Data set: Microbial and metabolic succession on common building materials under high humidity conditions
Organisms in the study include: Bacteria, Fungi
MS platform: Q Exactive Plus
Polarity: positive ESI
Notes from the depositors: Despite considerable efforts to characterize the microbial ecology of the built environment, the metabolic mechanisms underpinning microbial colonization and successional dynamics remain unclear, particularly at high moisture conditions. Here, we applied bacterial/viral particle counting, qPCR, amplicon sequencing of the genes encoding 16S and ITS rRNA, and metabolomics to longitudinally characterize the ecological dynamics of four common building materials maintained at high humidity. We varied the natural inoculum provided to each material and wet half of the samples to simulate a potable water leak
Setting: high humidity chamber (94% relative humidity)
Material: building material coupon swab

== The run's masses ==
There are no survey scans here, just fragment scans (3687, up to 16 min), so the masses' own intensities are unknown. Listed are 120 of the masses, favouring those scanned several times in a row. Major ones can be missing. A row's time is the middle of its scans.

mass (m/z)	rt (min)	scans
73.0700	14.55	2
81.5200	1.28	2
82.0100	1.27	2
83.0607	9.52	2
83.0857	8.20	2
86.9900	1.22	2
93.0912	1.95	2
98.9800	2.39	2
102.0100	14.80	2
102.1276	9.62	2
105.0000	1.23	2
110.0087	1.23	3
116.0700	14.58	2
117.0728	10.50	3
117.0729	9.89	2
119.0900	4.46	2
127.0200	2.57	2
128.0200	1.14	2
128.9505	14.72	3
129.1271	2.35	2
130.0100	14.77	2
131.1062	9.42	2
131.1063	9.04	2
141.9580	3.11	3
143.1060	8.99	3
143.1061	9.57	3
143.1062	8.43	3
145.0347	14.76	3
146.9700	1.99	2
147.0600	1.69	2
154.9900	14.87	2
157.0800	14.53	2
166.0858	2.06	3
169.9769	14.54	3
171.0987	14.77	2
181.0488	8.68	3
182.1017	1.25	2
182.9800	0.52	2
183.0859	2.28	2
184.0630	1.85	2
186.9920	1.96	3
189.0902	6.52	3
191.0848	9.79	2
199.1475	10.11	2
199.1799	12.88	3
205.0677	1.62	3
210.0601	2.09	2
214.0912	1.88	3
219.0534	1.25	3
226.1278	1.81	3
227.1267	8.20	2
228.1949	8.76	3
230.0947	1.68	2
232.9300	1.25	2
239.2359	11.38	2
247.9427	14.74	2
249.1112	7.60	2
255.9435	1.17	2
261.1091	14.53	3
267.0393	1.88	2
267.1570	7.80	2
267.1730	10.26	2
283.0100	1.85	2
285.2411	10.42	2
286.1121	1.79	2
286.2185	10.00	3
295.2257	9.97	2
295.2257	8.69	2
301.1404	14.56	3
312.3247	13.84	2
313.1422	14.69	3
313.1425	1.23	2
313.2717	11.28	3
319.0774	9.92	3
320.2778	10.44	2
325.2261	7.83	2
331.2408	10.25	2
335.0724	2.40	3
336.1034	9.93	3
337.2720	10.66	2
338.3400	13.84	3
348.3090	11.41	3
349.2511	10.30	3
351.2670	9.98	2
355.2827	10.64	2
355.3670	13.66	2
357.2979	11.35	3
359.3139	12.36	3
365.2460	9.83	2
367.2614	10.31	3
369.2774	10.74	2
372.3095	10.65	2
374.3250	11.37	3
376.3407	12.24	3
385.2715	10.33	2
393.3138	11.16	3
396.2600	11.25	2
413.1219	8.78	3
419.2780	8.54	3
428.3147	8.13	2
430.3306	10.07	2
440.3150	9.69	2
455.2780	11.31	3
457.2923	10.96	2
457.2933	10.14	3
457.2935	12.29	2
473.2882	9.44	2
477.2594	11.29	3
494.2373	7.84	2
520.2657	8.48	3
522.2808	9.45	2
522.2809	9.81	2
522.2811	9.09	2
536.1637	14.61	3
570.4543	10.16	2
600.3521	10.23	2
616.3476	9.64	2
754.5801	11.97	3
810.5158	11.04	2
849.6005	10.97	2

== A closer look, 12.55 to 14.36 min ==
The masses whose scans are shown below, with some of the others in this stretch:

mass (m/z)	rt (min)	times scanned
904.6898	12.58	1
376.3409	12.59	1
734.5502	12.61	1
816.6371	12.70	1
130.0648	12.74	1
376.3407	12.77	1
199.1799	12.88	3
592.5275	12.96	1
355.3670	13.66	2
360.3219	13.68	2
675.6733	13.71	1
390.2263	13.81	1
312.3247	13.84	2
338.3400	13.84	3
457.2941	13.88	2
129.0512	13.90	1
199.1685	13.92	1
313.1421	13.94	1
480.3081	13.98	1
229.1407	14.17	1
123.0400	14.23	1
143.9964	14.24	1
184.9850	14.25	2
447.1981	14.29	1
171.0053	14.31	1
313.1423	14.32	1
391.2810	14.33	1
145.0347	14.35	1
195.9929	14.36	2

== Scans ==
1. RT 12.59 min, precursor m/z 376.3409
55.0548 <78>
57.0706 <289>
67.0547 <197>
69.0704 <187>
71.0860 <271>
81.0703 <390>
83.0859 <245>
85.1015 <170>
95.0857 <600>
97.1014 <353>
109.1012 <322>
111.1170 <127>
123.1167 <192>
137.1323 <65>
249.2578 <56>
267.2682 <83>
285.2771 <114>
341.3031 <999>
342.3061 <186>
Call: Tentative: MG 18:0 (C21H42O4, [M+NH4]+). Belongs to monoacylglycerol.
Assigned peaks: 71.0860 = C5H11+; 81.0703 = C6H9+; 83.0859 = C6H11+; 85.1015 = C6H13+; 95.0857 = C7H11+; 97.1014 = C7H13+; 109.1012 = C8H13+; 111.1170 = C8H15+; 123.1167 = C9H15+; 137.1323 = C10H17+; 249.2578 = C18H33+; 267.2682 = C18H35O+; 285.2771 = C18H37O2+ loss of C3H9NO2; 341.3031 = C21H41O3+ loss of H2O + NH3

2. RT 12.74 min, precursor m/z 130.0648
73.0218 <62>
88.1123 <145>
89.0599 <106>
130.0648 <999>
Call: Best ion formula, uncertain: C9H8N+.

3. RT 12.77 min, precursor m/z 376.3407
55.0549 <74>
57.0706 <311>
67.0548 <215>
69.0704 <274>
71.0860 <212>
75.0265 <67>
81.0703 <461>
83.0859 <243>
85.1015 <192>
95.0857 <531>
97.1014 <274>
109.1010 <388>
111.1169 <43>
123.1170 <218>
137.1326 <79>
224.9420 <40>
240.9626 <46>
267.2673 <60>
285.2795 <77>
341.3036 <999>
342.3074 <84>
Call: C21H42O4, [M+NH4]+: MG 18:0 or an isomer (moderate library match). Belongs to monoacylglycerol.
Assigned peaks: 71.0860 = C5H11+; 81.0703 = C6H9+; 83.0859 = C6H11+; 85.1015 = C6H13+; 95.0857 = C7H11+; 97.1014 = C7H13+; 109.1010 = C8H13+; 111.1169 = C8H15+; 123.1170 = C9H15+; 137.1326 = C10H17+; 267.2673 = C18H35O+; 285.2795 = C18H37O2+ loss of C3H9NO2; 341.3036 = C21H41O3+ loss of H2O + NH3

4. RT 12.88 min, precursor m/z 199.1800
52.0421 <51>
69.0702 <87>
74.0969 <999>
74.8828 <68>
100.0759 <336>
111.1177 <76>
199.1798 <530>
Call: C11H23N2O+; most likely C11H22N2O as [M+H]+. No structure assigned. Estimated probability 0.90. Likely class: Organic carbonic acids and derivatives.
Assigned peaks: 69.0702 = C5H9+; 74.0969 = C4H12N+; 100.0759 = C5H10NO+ loss of C6H13N; 111.1177 = C8H15+ loss of C3H8N2O; 199.1798 = precursor
Possible structures for C11H22N2O [M+H]+ (probability): 3-cyclohexyl-1,1-diethylurea, CCN(CC)C(=O)NC1CCCCC1 (0.22); none of these (0.78)

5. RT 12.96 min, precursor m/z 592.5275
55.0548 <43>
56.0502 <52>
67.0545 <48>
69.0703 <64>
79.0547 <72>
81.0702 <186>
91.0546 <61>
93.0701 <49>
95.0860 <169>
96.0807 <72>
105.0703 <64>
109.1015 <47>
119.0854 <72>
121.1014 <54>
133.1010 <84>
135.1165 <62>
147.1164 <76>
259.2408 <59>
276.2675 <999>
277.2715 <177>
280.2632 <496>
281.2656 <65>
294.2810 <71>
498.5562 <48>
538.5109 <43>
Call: Best ion formula, uncertain: C37H70NO4+. Estimated probability 0.81.
Assigned peaks: 55.0548 = C4H7+; 56.0502 = C3H6N+; 67.0545 = C5H7+; 69.0703 = C5H9+; 79.0547 = C6H7+; 81.0702 = C6H9+; 91.0546 = C7H7+; 93.0701 = C7H9+; 95.0860 = C7H11+; 96.0807 = C6H10N+; 105.0703 = C8H9+; 109.1015 = C8H13+; 119.0854 = C9H11+; 121.1014 = C9H13+; 133.1010 = C10H13+; 135.1165 = C10H15+; 147.1164 = C11H15+; 259.2408 = C19H31+; 276.2675 = C19H34N+; 280.2632 = C18H34NO+

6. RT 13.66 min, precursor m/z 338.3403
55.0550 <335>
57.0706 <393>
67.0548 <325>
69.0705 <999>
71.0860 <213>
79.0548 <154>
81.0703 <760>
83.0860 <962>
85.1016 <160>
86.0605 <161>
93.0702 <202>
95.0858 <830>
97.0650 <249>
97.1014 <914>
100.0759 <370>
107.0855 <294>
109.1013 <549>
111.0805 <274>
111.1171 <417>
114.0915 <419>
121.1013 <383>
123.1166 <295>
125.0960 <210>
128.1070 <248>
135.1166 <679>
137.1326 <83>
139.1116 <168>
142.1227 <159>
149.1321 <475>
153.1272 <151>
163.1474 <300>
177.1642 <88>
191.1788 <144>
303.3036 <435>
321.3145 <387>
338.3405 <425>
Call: Ion formula C22H44NO+; adduct and structure open. Estimated probability 1.00. Likely class: Fatty Acyls. Possibly formed in the source.
Assigned peaks: 55.0550 = C4H7+; 57.0706 = C4H9+; 67.0548 = C5H7+; 69.0705 = C5H9+; 71.0860 = C5H11+; 79.0548 = C6H7+; 81.0703 = C6H9+; 83.0860 = C6H11+; 85.1016 = C6H13+; 86.0605 = C4H8NO+; 93.0702 = C7H9+; 95.0858 = C7H11+; 97.0650 = C6H9O+; 97.1014 = C7H13+; 100.0759 = C5H10NO+; 107.0855 = C8H11+; 109.1013 = C8H13+; 111.0805 = C7H11O+; 111.1171 = C8H15+; 114.0915 = C6H12NO+; 121.1013 = C9H13+; 123.1166 = C9H15+; 125.0960 = C8H13O+; 128.1070 = C7H14NO+; 135.1166 = C10H15+; 137.1326 = C10H17+; 139.1116 = C9H15O+; 142.1227 = C8H16NO+; 149.1321 = C11H17+; 153.1272 = C10H17O+; 163.1474 = C12H19+; 177.1642 = C13H21+; 303.3036 = C22H39+ loss of H2O + NH3; 321.3145 = C22H41O+ loss of NH3; 338.3405 = precursor

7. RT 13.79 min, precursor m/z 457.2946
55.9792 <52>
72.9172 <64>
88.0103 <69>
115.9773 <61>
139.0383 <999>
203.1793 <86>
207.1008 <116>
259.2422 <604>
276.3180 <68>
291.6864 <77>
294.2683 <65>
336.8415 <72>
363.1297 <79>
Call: Ion formula C28H41O5+; adduct and structure open. Estimated probability 0.99.
Assigned peaks: 139.0383 = C7H7O3+; 203.1793 = C15H23+; 207.1008 = C12H15O3+; 259.2422 = C19H31+
Possible structures for C28H40O5 [M+H]+ (probability): Sartorypyrone A, C=C1CCC(OC(C)=O)C(C)(C)C1CCC(C)=CCCC(C)=CCc1c(O)cc(C)oc1=O (0.13); Aszonapyrone A, C=C1CCC2C(C)(CCC3C(C)(C)C(OC(C)=O)CCC32C)C1Cc1c(O)cc(C)oc1=O (0.10); Chevalone C, CC(=O)OC1CCC2(C)C(CCC3(C)C4Cc5c(oc(C)cc5=O)OC4(C)CCC32)C1(C)C (0.06); Chevalone B, CC(=O)OC1CCC2(C)C(CCC3(C)C4Cc5c(cc(C)oc5=O)OC4(C)CCC32)C1(C)C (0.04); none of these (0.67)

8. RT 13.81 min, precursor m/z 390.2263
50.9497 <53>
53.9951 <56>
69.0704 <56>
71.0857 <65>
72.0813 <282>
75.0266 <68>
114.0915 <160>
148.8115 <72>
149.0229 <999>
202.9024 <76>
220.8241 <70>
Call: Best ion formula, uncertain: C22H32NO5+. Estimated probability 0.84.
Assigned peaks: 69.0704 = C5H9+; 71.0857 = C5H11+; 72.0813 = C4H10N+; 114.0915 = C6H12NO+; 149.0229 = C8H5O3+

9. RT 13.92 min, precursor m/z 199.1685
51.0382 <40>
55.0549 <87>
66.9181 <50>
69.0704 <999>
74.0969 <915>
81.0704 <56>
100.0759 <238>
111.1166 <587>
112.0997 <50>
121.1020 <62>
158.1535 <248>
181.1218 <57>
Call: C12H23O2+; most likely C12H22O2 as [M+H]+. No structure assigned. Estimated probability 0.96.
Assigned peaks: 55.0549 = C4H7+; 69.0704 = C5H9+; 81.0704 = C6H9+; 111.1166 = C8H15+ loss of C4H8O2; 121.1020 = C9H13+

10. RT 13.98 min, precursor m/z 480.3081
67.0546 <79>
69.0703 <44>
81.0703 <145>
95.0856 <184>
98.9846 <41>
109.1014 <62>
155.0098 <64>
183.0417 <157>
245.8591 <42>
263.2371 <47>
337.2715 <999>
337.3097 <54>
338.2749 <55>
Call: Tentatively CCCCCC=CCC=CCCCCCCCC(=O)OCC(O)COP(=O)(O)OCC or a related isomer (C23H43O7P, [M+NH4]+). Estimated probability 0.52. Likely class: Glycerophospholipids.
Assigned peaks: 67.0546 = C5H7+; 69.0703 = C5H9+; 81.0703 = C6H9+; 95.0856 = C7H11+; 98.9846 = H4O4P+; 109.1014 = C8H13+; 155.0098 = C3H8O5P+; 183.0417 = C5H12O5P+; 263.2371 = C18H31O+; 337.2715 = C21H37O3+; 337.3097 = C22H41O2+
Possible structures for C23H43O7P [M+NH4]+ (probability): CCCCCC=CCC=CCCCCCCCC(=O)OCC(O)COP(=O)(O)OCC (0.30); CCCCCC=CCC=CCCCCCCCC(=O)OC(CO)COP(=O)(O)OCC (in silico) (0.04); none of these (0.66)

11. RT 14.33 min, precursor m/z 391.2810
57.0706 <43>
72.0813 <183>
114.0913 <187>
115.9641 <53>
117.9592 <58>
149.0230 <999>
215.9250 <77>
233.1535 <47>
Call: Tentatively Dioctyl Phthalate, CCCCCCCCOC(=O)c1ccccc1C(=O)OCCCCCCCC or a related isomer (C24H38O4, [M+H]+). Estimated probability 0.52.
Assigned peaks: 57.0706 = C4H9+; 149.0230 = C8H5O3+; 233.1535 = C15H21O2+

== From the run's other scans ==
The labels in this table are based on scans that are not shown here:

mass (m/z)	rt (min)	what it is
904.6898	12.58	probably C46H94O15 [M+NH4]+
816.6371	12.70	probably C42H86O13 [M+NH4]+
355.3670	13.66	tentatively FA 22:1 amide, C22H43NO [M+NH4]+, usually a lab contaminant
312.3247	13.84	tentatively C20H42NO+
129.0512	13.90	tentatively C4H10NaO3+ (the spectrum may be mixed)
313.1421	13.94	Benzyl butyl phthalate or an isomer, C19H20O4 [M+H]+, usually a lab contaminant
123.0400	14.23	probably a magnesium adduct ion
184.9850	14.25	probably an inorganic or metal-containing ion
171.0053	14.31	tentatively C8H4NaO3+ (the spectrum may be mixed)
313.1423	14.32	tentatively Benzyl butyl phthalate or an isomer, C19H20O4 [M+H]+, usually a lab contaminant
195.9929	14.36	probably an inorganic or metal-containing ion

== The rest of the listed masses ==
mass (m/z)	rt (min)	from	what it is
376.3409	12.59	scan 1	tentatively MG 18:0 or an isomer, C21H42O4 [M+NH4]+
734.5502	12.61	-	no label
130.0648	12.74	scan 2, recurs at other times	tentatively C9H8N+ (perhaps background, or a peak's tail)
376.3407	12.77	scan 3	tentatively MG 18:0 or an isomer, C21H42O4 [M+NH4]+
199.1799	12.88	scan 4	probably C11H22N2O [M+H]+
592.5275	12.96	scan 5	tentatively C37H70NO4+
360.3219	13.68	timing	probably [M+Na]+ of the molecule that gives 355.3670 (tentatively FA 22:1 amide), usually a lab contaminant
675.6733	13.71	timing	probably [2M+H]+ of the molecule that gives 355.3670 (tentatively FA 22:1 amide), usually a lab contaminant
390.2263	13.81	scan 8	tentatively C22H32NO5+
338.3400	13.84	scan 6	C22H44NO+
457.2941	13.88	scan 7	C28H41O5+
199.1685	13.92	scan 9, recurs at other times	probably C12H22O2 [M+H]+ (perhaps background, or a peak's tail)
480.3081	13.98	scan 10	tentatively CCCCCC=CCC=CCCCCCCCC(=O)OCC(O)COP(=O)(O)OCC or an isomer, C23H43O7P [M+NH4]+
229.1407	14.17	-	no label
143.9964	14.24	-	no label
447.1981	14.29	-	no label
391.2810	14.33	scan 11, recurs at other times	tentatively Dioctyl Phthalate or an isomer, C24H38O4 [M+H]+, usually a lab contaminant (perhaps background, or a peak's tail)
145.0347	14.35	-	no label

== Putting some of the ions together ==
- At 13.66 min, 3 masses probably come from one molecule, tentatively FA 22:1 amide (C22H43NO), usually a lab contaminant: 355.3670 [M+NH4]+, 360.3219 [M+Na]+ and 675.6733 [2M+H]+.